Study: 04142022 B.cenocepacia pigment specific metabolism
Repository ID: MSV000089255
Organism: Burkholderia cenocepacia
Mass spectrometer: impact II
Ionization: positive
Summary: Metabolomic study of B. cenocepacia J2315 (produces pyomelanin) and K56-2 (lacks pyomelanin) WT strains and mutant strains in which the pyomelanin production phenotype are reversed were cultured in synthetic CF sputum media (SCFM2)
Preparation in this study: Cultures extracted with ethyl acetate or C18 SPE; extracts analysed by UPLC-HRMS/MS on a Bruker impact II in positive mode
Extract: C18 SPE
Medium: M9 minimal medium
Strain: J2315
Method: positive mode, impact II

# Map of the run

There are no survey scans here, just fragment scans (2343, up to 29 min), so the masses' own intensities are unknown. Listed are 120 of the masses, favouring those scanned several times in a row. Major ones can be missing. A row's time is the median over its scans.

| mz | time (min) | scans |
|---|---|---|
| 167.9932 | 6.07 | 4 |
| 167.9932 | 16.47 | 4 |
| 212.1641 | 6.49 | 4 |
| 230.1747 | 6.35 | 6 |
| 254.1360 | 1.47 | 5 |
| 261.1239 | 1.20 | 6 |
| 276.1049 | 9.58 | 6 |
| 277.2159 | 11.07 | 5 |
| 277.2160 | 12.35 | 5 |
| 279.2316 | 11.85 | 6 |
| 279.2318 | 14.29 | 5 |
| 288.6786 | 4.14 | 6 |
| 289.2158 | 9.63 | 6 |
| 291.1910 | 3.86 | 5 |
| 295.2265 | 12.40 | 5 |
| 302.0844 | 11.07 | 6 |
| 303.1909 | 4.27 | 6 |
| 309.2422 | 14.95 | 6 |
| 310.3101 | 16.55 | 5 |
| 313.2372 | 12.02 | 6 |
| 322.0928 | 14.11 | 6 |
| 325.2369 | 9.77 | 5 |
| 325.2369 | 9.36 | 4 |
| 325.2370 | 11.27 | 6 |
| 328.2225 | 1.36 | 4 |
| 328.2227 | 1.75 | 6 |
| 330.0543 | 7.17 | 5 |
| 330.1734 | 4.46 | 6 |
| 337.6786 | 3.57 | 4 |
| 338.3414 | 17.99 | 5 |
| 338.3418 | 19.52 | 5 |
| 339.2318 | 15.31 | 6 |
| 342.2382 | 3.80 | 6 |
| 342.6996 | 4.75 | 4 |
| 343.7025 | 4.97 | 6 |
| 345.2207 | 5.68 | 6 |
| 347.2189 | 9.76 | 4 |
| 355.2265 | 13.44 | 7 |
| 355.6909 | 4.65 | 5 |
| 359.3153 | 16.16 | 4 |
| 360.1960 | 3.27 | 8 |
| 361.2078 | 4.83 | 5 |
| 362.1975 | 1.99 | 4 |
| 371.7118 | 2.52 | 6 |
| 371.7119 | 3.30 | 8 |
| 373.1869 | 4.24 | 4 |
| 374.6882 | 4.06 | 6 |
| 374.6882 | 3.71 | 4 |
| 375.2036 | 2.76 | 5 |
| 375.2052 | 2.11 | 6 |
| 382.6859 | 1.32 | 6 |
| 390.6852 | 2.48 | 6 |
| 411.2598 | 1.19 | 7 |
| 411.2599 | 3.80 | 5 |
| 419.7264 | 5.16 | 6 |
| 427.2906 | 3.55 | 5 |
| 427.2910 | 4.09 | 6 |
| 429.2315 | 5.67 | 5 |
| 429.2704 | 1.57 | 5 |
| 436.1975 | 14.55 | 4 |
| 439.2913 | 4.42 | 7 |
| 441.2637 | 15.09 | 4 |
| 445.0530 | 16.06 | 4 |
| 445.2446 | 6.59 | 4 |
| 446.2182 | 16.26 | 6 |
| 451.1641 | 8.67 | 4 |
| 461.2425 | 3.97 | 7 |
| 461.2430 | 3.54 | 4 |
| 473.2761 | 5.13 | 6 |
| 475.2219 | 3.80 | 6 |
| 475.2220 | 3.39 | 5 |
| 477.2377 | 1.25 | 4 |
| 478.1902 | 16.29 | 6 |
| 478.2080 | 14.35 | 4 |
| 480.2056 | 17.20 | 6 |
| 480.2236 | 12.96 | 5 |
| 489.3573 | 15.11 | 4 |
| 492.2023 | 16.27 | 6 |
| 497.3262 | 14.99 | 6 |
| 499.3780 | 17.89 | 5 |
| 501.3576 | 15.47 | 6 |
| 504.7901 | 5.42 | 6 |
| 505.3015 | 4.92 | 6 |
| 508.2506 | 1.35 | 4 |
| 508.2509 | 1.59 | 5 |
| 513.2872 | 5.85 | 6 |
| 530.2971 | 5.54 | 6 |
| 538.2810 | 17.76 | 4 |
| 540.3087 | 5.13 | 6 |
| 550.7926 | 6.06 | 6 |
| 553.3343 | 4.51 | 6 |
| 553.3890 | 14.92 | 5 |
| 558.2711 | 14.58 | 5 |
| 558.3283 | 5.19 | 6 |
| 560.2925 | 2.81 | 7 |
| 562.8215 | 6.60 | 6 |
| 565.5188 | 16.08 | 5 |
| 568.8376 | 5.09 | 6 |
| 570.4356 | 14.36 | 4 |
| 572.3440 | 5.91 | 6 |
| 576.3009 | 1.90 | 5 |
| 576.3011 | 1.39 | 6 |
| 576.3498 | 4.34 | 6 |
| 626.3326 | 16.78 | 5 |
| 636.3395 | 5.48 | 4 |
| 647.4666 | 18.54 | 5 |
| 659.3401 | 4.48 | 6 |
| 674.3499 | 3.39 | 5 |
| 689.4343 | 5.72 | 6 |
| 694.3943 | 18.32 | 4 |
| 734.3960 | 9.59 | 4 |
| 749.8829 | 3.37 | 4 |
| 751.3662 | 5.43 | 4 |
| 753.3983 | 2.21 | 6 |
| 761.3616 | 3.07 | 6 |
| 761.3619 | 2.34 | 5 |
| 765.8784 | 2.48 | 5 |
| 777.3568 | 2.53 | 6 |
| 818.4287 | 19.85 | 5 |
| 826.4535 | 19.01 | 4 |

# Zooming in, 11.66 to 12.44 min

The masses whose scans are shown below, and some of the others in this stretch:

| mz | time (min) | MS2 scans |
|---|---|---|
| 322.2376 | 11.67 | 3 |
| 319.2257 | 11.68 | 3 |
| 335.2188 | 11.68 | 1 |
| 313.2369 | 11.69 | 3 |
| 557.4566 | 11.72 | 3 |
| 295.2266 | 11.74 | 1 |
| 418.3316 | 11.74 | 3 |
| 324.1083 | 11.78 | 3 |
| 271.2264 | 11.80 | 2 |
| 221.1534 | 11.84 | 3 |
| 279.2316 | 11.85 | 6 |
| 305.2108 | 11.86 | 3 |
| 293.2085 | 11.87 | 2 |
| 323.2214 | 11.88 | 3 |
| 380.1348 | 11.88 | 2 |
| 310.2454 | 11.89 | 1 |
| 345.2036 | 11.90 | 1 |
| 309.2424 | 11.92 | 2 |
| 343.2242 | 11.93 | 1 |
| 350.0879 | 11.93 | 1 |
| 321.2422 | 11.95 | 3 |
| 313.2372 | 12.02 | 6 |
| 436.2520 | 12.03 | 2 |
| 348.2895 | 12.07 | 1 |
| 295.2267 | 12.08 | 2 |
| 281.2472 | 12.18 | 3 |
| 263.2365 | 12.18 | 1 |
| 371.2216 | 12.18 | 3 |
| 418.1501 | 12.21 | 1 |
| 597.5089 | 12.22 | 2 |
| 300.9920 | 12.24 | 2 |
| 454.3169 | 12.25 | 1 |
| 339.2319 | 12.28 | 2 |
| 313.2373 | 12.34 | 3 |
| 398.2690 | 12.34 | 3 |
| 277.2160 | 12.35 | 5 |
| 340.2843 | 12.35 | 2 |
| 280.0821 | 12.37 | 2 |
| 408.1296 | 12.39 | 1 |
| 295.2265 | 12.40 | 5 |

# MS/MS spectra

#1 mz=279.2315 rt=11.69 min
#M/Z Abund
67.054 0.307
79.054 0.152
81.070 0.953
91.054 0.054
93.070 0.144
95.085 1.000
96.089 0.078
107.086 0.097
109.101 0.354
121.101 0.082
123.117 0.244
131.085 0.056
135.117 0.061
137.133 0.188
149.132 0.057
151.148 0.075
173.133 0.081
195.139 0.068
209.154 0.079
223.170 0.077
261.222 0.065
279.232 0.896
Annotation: Composition C18H31O2+; not identified further. (p = 1.00).
Peak formulas, by exact mass:
  279.232 = C18H31O2+ precursor
  261.222 = C18H29O+ (H2O lost)
  209.154 = C13H21O2+ (C5H10 lost)
  151.148 = C11H19+ (C7H12O2 lost)
  149.132 = C11H17+ (C7H14O2 lost)
  137.133 = C10H17+ (C8H14O2 lost)
  135.117 = C10H15+ (C8H16O2 lost)
  131.085 = C10H11+
  123.117 = C9H15+ (C9H16O2 lost)
  121.101 = C9H13+ (C9H18O2 lost)
  109.101 = C8H13+ (C10H18O2 lost)
  107.086 = C8H11+ (C10H20O2 lost)
  95.085 = C7H11+ (C11H20O2 lost)
  93.070 = C7H9+ (C11H22O2 lost)
  91.054 = C7H7+ (C11H24O2 lost)
  81.070 = C6H9+ (C12H22O2 lost)
  79.054 = C6H7+
  67.054 = C5H7+

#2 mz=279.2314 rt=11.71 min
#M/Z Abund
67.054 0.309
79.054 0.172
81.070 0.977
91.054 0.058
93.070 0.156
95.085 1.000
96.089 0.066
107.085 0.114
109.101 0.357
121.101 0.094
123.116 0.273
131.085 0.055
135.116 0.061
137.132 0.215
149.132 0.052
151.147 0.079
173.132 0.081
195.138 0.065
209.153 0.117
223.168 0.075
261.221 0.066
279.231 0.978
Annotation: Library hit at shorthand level: FA 18:3 | C18H30O2 | [M+H]+.
Peak formulas, by exact mass:
  279.231 = C18H31O2+ precursor
  261.221 = C18H29O+ (H2O lost)
  223.168 = C14H23O2+ (C4H8 lost)
  209.153 = C13H21O2+ (C5H10 lost)
  195.138 = C12H19O2+ (C6H12 lost)
  151.147 = C11H19+ (C7H12O2 lost)
  149.132 = C11H17+ (C7H14O2 lost)
  137.132 = C10H17+ (C8H14O2 lost)
  135.116 = C10H15+ (C8H16O2 lost)
  131.085 = C10H11+
  123.116 = C9H15+ (C9H16O2 lost)
  121.101 = C9H13+ (C9H18O2 lost)
  109.101 = C8H13+ (C10H18O2 lost)
  107.085 = C8H11+ (C10H20O2 lost)
  95.085 = C7H11+ (C11H20O2 lost)
  93.070 = C7H9+ (C11H22O2 lost)
  91.054 = C7H7+ (C11H24O2 lost)
  81.070 = C6H9+ (C12H22O2 lost)
  79.054 = C6H7+
  67.054 = C5H7+

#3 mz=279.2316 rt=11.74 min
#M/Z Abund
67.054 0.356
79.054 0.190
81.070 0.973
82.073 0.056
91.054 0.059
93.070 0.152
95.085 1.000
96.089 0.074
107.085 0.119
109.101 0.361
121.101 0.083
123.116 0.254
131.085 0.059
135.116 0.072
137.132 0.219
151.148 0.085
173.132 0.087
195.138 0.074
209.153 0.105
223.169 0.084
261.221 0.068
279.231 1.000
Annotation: Composition C18H31O2+; not identified further. (p = 1.00). Likely class: Fatty Acyls.
Peak formulas, by exact mass:
  279.231 = C18H31O2+ precursor
  261.221 = C18H29O+ (H2O lost)
  223.169 = C14H23O2+ (C4H8 lost)
  209.153 = C13H21O2+ (C5H10 lost)
  195.138 = C12H19O2+ (C6H12 lost)
  151.148 = C11H19+ (C7H12O2 lost)
  137.132 = C10H17+ (C8H14O2 lost)
  135.116 = C10H15+ (C8H16O2 lost)
  131.085 = C10H11+
  123.116 = C9H15+ (C9H16O2 lost)
  121.101 = C9H13+ (C9H18O2 lost)
  109.101 = C8H13+ (C10H18O2 lost)
  107.085 = C8H11+ (C10H20O2 lost)
  95.085 = C7H11+ (C11H20O2 lost)
  93.070 = C7H9+ (C11H22O2 lost)
  91.054 = C7H7+ (C11H24O2 lost)
  81.070 = C6H9+ (C12H22O2 lost)
  79.054 = C6H7+
  67.054 = C5H7+

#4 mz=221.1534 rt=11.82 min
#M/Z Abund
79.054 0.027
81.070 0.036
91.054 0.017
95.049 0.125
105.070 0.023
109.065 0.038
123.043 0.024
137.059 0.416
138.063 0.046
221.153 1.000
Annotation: Composition C14H21O2+; not identified further. (p = 1.00).
Peak formulas, by exact mass:
  221.153 = C14H21O2+ precursor
  137.059 = C8H9O2+ (C6H12 lost)
  123.043 = C7H7O2+ (C7H14 lost)
  109.065 = C7H9O+ (C7H12O lost)
  105.070 = C8H9+ (C6H12O2 lost)
  95.049 = C6H7O+ (C8H14O lost)
  91.054 = C7H7+ (C7H14O2 lost)
  81.070 = C6H9+ (C8H12O2 lost)
  79.054 = C6H7+ (C8H14O2 lost)

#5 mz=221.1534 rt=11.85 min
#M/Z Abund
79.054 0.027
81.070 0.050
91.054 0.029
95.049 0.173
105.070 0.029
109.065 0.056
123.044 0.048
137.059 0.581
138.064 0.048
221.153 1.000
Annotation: Ion C14H21O2+, likely [M+H]+ of C14H20O2; structure open. (p = 0.95).
Peak formulas, by exact mass:
  221.153 = C14H21O2+ precursor
  137.059 = C8H9O2+ (C6H12 lost)
  123.044 = C7H7O2+ (C7H14 lost)
  109.065 = C7H9O+ (C7H12O lost)
  105.070 = C8H9+ (C6H12O2 lost)
  95.049 = C6H7O+ (C8H14O lost)
  91.054 = C7H7+ (C7H14O2 lost)
  81.070 = C6H9+ (C8H12O2 lost)
  79.054 = C6H7+ (C8H14O2 lost)

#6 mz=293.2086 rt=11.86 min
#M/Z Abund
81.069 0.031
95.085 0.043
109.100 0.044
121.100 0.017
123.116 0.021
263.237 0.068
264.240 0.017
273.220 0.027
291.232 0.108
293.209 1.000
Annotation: Composition C16H30NaO3+; not identified further. Another ion of the same compound would help confirm this.

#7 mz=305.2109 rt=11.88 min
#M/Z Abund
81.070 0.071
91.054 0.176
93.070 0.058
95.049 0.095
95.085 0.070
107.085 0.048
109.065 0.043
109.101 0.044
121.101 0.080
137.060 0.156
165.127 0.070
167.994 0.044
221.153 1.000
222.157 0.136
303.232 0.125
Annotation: Ion formula probably C19H29O3+. (p = 0.81).
Peak formulas, by exact mass:
  221.153 = C14H21O2+ (C5H8O lost)
  165.127 = C11H17O+ (C8H12O2 lost)
  137.060 = C8H9O2+ (C11H20O lost)
  121.101 = C9H13+ (C10H16O3 lost)
  109.101 = C8H13+ (C11H16O3 lost)
  109.065 = C7H9O+ (C12H20O2 lost)
  107.085 = C8H11+ (C11H18O3 lost)
  95.085 = C7H11+
  95.049 = C6H7O+
  93.070 = C7H9+
  91.054 = C7H7+
  81.070 = C6H9+

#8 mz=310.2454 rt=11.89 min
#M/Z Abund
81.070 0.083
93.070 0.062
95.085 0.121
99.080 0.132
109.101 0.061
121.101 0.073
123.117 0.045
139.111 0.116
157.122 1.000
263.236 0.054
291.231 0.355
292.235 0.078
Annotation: Ion C19H33O3+, likely [M+H]+ of C19H32O3; structure open. What was isolated is the M+1 isotope of that ion. (p = 0.89)

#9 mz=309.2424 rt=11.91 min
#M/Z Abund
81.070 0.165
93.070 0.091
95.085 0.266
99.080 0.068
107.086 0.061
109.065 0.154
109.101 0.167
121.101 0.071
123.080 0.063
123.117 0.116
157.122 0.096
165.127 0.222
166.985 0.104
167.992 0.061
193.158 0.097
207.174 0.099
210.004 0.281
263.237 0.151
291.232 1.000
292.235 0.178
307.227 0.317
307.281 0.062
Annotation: Composition C19H33O3+; not identified further. (p = 1.00). Likely class: Hydroxy acids and derivatives.
Peak formulas, by exact mass:
  291.232 = C19H31O2+ (H2O lost)
  263.237 = C18H31O+ (CH2O2 lost)
  207.174 = C14H23O+ (C5H10O2 lost)
  193.158 = C13H21O+ (C6H12O2 lost)
  165.127 = C11H17O+ (C8H16O2 lost)
  157.122 = C9H17O2+ (C10H16O lost)
  123.117 = C9H15+ (C10H18O3 lost)
  123.080 = C8H11O+ (C11H22O2 lost)
  121.101 = C9H13+ (C10H20O3 lost)
  109.101 = C8H13+
  109.065 = C7H9O+
  107.086 = C8H11+
  99.080 = C6H11O+
  95.085 = C7H11+
  93.070 = C7H9+
  81.070 = C6H9+

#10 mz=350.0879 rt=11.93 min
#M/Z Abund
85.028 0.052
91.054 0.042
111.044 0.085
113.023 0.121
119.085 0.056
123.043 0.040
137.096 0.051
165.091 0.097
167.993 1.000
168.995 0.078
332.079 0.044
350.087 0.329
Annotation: Low-mass fragments fit 165.091 C10H13O2+, 137.096 C9H13O+, 119.085 C9H11+, 113.023 C5H5O3+, 111.044 C6H7O2+, 85.028 C4H5O2+. Ranked ion formulas (unconfirmed): C17H20NO3S2+ 0.21.

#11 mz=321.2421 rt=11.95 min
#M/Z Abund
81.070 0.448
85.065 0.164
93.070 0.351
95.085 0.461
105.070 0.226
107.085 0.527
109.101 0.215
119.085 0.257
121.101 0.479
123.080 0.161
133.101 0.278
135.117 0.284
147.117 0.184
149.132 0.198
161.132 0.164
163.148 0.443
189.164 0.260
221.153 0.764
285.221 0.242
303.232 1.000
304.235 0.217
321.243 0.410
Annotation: Composition C20H33O3+; not identified further. (p = 1.00).
Peak formulas, by exact mass:
  321.243 = C20H33O3+ precursor
  303.232 = C20H31O2+ (H2O lost)
  285.221 = C20H29O+ (2 H2O lost)
  221.153 = C14H21O2+ (C6H12O lost)
  189.164 = C14H21+ (C6H12O3 lost)
  163.148 = C12H19+ (C8H14O3 lost)
  161.132 = C12H17+ (C8H16O3 lost)
  149.132 = C11H17+ (C9H16O3 lost)
  147.117 = C11H15+ (C9H18O3 lost)
  135.117 = C10H15+ (C10H18O3 lost)
  133.101 = C10H13+ (C10H20O3 lost)
  123.080 = C8H11O+ (C12H22O2 lost)
  121.101 = C9H13+
  119.085 = C9H11+
  109.101 = C8H13+
  107.085 = C8H11+
  105.070 = C8H9+
  95.085 = C7H11+
  93.070 = C7H9+
  85.065 = C5H9O+
  81.070 = C6H9+

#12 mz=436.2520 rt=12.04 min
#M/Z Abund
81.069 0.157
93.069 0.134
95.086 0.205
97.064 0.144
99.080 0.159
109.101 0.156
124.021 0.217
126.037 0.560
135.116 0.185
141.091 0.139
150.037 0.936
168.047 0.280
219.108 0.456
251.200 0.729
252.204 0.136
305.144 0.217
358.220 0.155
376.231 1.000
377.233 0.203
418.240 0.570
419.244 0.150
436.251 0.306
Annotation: Precursor loses H2O to 418.240, C2H4O2 to 376.231. Ranked ion formulas (unconfirmed): C24H38NO4S+ 0.54. The first would be C24H37NO4S as [M+H]+. If C24H38NO4S+: assigned product ions: 418.240 C24H36NO3S+, 376.231 C22H34NO2S+, 358.220 C22H32NOS+, 251.200 C16H27O2+, 168.047 C8H10NOS+, 150.037 C8H8NS+, 141.091 C8H13O2+, 135.116 C10H15+, 126.037 C6H8NS+, 124.021 C6H6NS+, 109.101 C8H13+, 99.080 C6H11O+, 97.064 C6H9O+, 95.086 C7H11+, 93.069 C7H9+, 81.069 C6H9+.

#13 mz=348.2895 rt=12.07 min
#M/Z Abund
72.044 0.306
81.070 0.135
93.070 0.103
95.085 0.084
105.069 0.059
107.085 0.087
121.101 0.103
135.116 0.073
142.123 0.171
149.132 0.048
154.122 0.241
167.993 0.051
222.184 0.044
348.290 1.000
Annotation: Composition C22H38NO2+; not identified further. (p = 0.97).
Peak formulas, by exact mass:
  348.290 = C22H38NO2+ precursor
  222.184 = C14H24NO+ (C8H14O lost)
  154.122 = C9H16NO+ (C13H22O lost)
  149.132 = C11H17+ (C11H21NO2 lost)
  142.123 = C8H16NO+
  135.116 = C10H15+
  121.101 = C9H13+
  107.085 = C8H11+
  105.069 = C8H9+
  95.085 = C7H11+
  93.070 = C7H9+
  81.070 = C6H9+
  72.044 = C3H6NO+

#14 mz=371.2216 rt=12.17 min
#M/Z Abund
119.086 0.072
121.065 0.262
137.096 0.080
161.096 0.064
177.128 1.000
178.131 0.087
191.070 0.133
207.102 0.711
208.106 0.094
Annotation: Composition C23H31O4+; not identified further. (p = 0.96). Likely class: Benzene and substituted derivatives.
Peak formulas, by exact mass:
  207.102 = C12H15O3+ (C11H16O lost)
  191.070 = C11H11O3+ (C12H20O lost)
  177.128 = C12H17O+ (C11H14O3 lost)
  161.096 = C11H13O+
  137.096 = C9H13O+
  121.065 = C8H9O+
  119.086 = C9H11+

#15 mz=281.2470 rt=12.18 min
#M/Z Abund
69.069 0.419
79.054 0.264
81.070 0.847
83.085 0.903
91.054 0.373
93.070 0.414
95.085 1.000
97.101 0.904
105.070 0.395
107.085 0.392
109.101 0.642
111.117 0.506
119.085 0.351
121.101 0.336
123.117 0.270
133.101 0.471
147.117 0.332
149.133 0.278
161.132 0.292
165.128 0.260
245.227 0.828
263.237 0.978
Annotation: Composition C18H33O2+; not identified further. (p = 1.00). Likely class: Fatty Acyls.
Peak formulas, by exact mass:
  263.237 = C18H31O+ (H2O lost)
  245.227 = C18H29+ (2 H2O lost)
  165.128 = C11H17O+ (C7H16O lost)
  149.133 = C11H17+ (C7H16O2 lost)
  147.117 = C11H15+
  133.101 = C10H13+
  123.117 = C9H15+ (C9H18O2 lost)
  121.101 = C9H13+ (C9H20O2 lost)
  119.085 = C9H11+
  111.117 = C8H15+ (C10H18O2 lost)
  109.101 = C8H13+ (C10H20O2 lost)
  107.085 = C8H11+ (C10H22O2 lost)
  105.070 = C8H9+
  97.101 = C7H13+ (C11H20O2 lost)
  95.085 = C7H11+ (C11H22O2 lost)
  93.070 = C7H9+ (C11H24O2 lost)
  91.054 = C7H7+
  83.085 = C6H11+ (C12H22O2 lost)
  81.070 = C6H9+
  79.054 = C6H7+
  69.069 = C5H9+

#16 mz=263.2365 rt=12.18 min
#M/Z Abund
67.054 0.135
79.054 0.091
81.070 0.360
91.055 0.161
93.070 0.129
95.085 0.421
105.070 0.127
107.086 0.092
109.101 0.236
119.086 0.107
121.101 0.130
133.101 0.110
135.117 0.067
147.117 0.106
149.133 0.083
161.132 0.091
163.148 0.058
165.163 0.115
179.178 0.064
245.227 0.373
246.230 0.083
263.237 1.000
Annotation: Composition C18H31O+; not identified further. (p = 1.00). Likely class: Fatty Acyls.
Peak formulas, by exact mass:
  263.237 = C18H31O+ precursor
  179.178 = C13H23+ (C5H8O lost)
  165.163 = C12H21+ (C6H10O lost)
  163.148 = C12H19+ (C6H12O lost)
  161.132 = C12H17+ (C6H14O lost)
  147.117 = C11H15+ (C7H16O lost)
  135.117 = C10H15+ (C8H16O lost)
  133.101 = C10H13+ (C8H18O lost)
  121.101 = C9H13+ (C9H18O lost)
  119.086 = C9H11+ (C9H20O lost)
  109.101 = C8H13+ (C10H18O lost)
  107.086 = C8H11+ (C10H20O lost)
  105.070 = C8H9+ (C10H22O lost)
  95.085 = C7H11+ (C11H20O lost)
  93.070 = C7H9+ (C11H22O lost)
  91.055 = C7H7+ (C11H24O lost)
  81.070 = C6H9+ (C12H22O lost)
  79.054 = C6H7+ (C12H24O lost)
  67.054 = C5H7+ (C13H24O lost)

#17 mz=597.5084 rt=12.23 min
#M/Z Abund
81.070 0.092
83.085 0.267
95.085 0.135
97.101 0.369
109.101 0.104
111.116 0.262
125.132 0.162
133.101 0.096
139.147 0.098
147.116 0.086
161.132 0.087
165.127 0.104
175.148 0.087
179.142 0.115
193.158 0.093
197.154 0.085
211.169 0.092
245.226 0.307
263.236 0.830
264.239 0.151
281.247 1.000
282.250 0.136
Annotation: Composition C36H69O6+; not identified further. (p = 0.99). Likely class: Fatty Acyls.
Peak formulas, by exact mass:
  281.247 = C18H33O2+
  263.236 = C18H31O+
  245.226 = C18H29+
  211.169 = C13H23O2+
  197.154 = C12H21O2+
  193.158 = C13H21O+
  179.142 = C12H19O+
  175.148 = C13H19+
  165.127 = C11H17O+
  161.132 = C12H17+
  147.116 = C11H15+
  139.147 = C10H19+
  133.101 = C10H13+
  125.132 = C9H17+
  111.116 = C8H15+
  109.101 = C8H13+
  97.101 = C7H13+
  95.085 = C7H11+
  83.085 = C6H11+
  81.070 = C6H9+

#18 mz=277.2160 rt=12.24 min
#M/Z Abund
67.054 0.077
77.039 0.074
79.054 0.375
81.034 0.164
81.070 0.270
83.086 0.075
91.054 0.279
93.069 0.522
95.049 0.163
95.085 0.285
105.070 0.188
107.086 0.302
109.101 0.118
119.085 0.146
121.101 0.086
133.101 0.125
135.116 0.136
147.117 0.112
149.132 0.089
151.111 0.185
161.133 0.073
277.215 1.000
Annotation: Composition C18H29O2+; not identified further. (p = 1.00).
Peak formulas, by exact mass:
  277.215 = C18H29O2+ precursor
  161.133 = C12H17+ (C6H12O2 lost)
  151.111 = C10H15O+ (C8H14O lost)
  149.132 = C11H17+ (C7H12O2 lost)
  147.117 = C11H15+ (C7H14O2 lost)
  135.116 = C10H15+ (C8H14O2 lost)
  133.101 = C10H13+ (C8H16O2 lost)
  121.101 = C9H13+ (C9H16O2 lost)
  119.085 = C9H11+ (C9H18O2 lost)
  109.101 = C8H13+ (C10H16O2 lost)
  107.086 = C8H11+ (C10H18O2 lost)
  105.070 = C8H9+ (C10H20O2 lost)
  95.085 = C7H11+ (C11H18O2 lost)
  95.049 = C6H7O+ (C12H22O lost)
  93.069 = C7H9+ (C11H20O2 lost)
  91.054 = C7H7+ (C11H22O2 lost)
  83.086 = C6H11+ (C12H18O2 lost)
  81.070 = C6H9+ (C12H20O2 lost)
  81.034 = C5H5O+ (C13H24O lost)
  79.054 = C6H7+ (C12H22O2 lost)
  77.039 = C6H5+
  67.054 = C5H7+

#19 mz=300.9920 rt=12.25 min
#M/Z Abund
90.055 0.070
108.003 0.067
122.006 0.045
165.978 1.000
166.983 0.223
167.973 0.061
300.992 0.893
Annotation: Ion C14H9N2S3+, likely [M+H]+ of C14H8N2S3; structure open. (p = 0.95).
Peak formulas, by exact mass:
  300.992 = C14H9N2S3+ precursor
  165.978 = C7H4NS2+ (C7H5NS lost)
  122.006 = C6H4NS+ (C8H5NS2 lost)
Structure candidates for C14H8N2S3 [M+H]+, most likely first:
  2-(1,3-benzothiazol-2-ylsulfanyl)-1,3-benzothiazole, c1ccc2sc(Sc3nc4ccccc4s3)nc2c1 18%
  1-isothiocyanato-4-(4-isothiocyanatophenyl)sulfanylbenzene, S=C=Nc1ccc(Sc2ccc(N=C=S)cc2)cc1 6%
  other 76%

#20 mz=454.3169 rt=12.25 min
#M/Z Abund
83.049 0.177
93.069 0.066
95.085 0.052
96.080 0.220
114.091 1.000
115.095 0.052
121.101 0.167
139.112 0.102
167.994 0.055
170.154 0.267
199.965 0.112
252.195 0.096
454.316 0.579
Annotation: Low-mass fragments fit 170.154 C10H20NO+, 139.112 C9H15O+, 121.101 C9H13+, 114.091 C6H12NO+, 96.080 C6H10N+, 95.085 C7H11+, 93.069 C7H9+, 83.049 C5H7O+. Ranked ion formulas (unconfirmed): C25H44NO6+ 0.33.

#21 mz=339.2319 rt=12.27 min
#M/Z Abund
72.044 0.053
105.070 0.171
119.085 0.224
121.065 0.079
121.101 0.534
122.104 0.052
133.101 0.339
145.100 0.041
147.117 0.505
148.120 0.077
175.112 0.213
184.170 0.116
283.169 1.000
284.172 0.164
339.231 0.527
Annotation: Composition C23H31O2+; not identified further. (p = 0.92).
Peak formulas, by exact mass:
  339.231 = C23H31O2+ precursor
  283.169 = C19H23O2+ (C4H8 lost)
  175.112 = C12H15O+ (C11H16O lost)
  147.117 = C11H15+ (C12H16O2 lost)
  145.100 = C11H13+ (C12H18O2 lost)
  133.101 = C10H13+
  121.101 = C9H13+
  121.065 = C8H9O+
  119.085 = C9H11+
  105.070 = C8H9+

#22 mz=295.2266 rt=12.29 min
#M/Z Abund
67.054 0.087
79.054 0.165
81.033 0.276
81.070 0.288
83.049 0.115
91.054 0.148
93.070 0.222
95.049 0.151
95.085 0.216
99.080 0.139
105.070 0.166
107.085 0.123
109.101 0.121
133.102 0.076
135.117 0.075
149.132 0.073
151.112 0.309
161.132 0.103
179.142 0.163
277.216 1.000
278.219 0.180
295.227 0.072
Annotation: A weak lead: FA 18:3;O, C18H30O3, [M+H]+. (p = 0.55).
Peak formulas, by exact mass:
  295.227 = C18H31O3+ precursor
  277.216 = C18H29O2+ (H2O lost)
  179.142 = C12H19O+ (C6H12O2 lost)
  161.132 = C12H17+ (C6H14O3 lost)
  151.112 = C10H15O+ (C8H16O2 lost)
  149.132 = C11H17+ (C7H14O3 lost)
  135.117 = C10H15+ (C8H16O3 lost)
  133.102 = C10H13+ (C8H18O3 lost)
  109.101 = C8H13+ (C10H18O3 lost)
  107.085 = C8H11+ (C10H20O3 lost)
  105.070 = C8H9+ (C10H22O3 lost)
  99.080 = C6H11O+ (C12H20O2 lost)
  95.085 = C7H11+
  95.049 = C6H7O+
  93.070 = C7H9+
  91.054 = C7H7+
  83.049 = C5H7O+
  81.070 = C6H9+
  81.033 = C5H5O+
  79.054 = C6H7+
  67.054 = C5H7+

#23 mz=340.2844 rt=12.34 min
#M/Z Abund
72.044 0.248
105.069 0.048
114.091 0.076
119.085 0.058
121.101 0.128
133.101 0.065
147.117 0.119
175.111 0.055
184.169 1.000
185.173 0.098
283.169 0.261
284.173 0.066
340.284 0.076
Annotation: Ion formula probably C20H38NO3+. (p = 0.73).
Peak formulas, by exact mass:
  340.284 = C20H38NO3+ precursor
  184.169 = C11H22NO+ (C9H16O2 lost)
  175.111 = C12H15O+
  147.117 = C11H15+
  133.101 = C10H13+
  121.101 = C9H13+
  119.085 = C9H11+
  114.091 = C6H12NO+
  105.069 = C8H9+
  72.044 = C3H6NO+

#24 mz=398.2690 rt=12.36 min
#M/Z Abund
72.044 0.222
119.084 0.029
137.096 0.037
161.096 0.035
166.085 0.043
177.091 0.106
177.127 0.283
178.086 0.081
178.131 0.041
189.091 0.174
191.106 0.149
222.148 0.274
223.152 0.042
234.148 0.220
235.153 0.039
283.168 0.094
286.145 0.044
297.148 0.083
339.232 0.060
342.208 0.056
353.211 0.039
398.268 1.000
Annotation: Ion C25H36NO3+, likely [M+H]+ of C25H35NO3; structure open. (p = 0.93). Likely class: Benzene and substituted derivatives.
Peak formulas, by exact mass:
  398.268 = C25H36NO3+ precursor
  353.211 = C23H29O3+ (C2H7N lost)
  339.232 = C23H31O2+ (C2H5NO lost)
  297.148 = C19H21O3+ (C6H15N lost)
  283.168 = C19H23O2+ (C6H13NO lost)
  234.148 = C14H20NO2+ (C11H16O lost)
  222.148 = C13H20NO2+ (C12H16O lost)
  191.106 = C12H15O2+
  189.091 = C12H13O2+
  178.086 = C10H12NO2+
  177.127 = C12H17O+
  177.091 = C11H13O2+
  166.085 = C9H12NO2+
  161.096 = C11H13O+
  137.096 = C9H13O+
  119.084 = C9H11+
  72.044 = C3H6NO+

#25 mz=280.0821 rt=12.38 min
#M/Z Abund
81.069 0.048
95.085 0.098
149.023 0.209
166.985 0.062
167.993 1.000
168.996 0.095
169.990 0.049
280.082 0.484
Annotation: Ion formula probably C14H18NOS2+. (p = 0.63).
Peak formulas, by exact mass:
  280.082 = C14H18NOS2+ precursor
  167.993 = C7H6NS2+ (C7H12O lost)
  95.085 = C7H11+ (C7H7NOS2 lost)
  81.069 = C6H9+ (C8H9NOS2 lost)

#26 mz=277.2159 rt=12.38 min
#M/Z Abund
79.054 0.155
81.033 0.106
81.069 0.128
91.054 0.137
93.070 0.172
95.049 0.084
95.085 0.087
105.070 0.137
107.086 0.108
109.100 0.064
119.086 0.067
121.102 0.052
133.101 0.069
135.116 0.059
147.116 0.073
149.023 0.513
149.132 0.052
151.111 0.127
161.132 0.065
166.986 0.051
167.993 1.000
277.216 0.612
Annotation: Comes out with scan 22, and the two masses fit one molecule, C18H30O3, as [M+H]+ there and [M+H-H2O]+ here. That would make the ion C18H29O2+.

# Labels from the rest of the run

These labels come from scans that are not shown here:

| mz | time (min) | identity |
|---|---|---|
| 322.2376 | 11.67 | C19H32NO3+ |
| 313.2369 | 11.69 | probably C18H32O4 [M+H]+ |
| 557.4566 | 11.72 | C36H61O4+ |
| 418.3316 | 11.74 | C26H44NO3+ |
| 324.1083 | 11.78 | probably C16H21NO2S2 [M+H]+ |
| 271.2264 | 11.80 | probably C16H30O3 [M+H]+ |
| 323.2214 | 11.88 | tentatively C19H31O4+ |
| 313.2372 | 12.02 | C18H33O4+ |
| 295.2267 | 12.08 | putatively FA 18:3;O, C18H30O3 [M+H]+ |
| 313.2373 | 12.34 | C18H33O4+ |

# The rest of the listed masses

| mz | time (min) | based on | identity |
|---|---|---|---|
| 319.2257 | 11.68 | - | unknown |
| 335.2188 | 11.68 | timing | probably [M+Na]+ of the molecule that gives 313.2369 (C18H32O4) |
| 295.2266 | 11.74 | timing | probably [M+H-H2O]+ of the molecule that gives 313.2369 (C18H32O4) |
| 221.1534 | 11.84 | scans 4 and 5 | probably C14H20O2 [M+H]+ |
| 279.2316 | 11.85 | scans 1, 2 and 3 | putatively FA 18:3, C18H30O2 [M+H]+ |
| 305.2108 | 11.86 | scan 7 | tentatively C19H29O3+ |
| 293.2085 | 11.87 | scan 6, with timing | probably [M+Na]+ of the molecule that gives 271.2264 (C16H30O3) |
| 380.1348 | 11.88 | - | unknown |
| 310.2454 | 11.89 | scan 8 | perhaps an isotope peak of C19H33O3+ |
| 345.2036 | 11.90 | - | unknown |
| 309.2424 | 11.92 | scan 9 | C19H33O3+ |
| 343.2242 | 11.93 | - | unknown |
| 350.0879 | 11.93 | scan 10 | unknown |
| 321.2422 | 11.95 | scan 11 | C20H33O3+ |
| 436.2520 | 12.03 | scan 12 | unknown |
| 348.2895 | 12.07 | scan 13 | C22H38NO2+ |
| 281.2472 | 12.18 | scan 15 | C18H33O2+ |
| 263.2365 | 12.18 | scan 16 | C18H31O+ |
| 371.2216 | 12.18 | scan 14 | C23H31O4+ |
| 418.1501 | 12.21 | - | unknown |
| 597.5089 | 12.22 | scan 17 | C36H69O6+ |
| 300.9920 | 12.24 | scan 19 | probably C14H8N2S3 [M+H]+ |
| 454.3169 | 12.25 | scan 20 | unknown |
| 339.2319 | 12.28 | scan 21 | C23H31O2+ |
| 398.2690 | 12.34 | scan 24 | probably C25H35NO3 [M+H]+ |
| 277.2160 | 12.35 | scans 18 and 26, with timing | probably [M+H-H2O]+ of the molecule that gives 295.2265 (tentatively FA 18:3;O) |
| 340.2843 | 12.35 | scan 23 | tentatively C20H38NO3+ |
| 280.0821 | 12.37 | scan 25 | tentatively C14H18NOS2+ |
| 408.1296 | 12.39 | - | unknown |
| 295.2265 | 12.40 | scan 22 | tentatively FA 18:3;O, C18H30O3 [M+H]+ |

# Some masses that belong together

- At 11.69 min, 3 masses probably come from one molecule, C18H32O4: 313.2369 [M+H]+, 335.2188 [M+Na]+ and 295.2266 [M+H-H2O]+.
- At 11.80 min, 2 masses probably come from one molecule, C16H30O3: 271.2264 [M+H]+ and 293.2085 [M+Na]+.
- At 12.40 min, 2 masses probably come from one molecule, tentatively FA 18:3;O (C18H30O3): 295.2265 [M+H]+ and 277.2160 [M+H-H2O]+.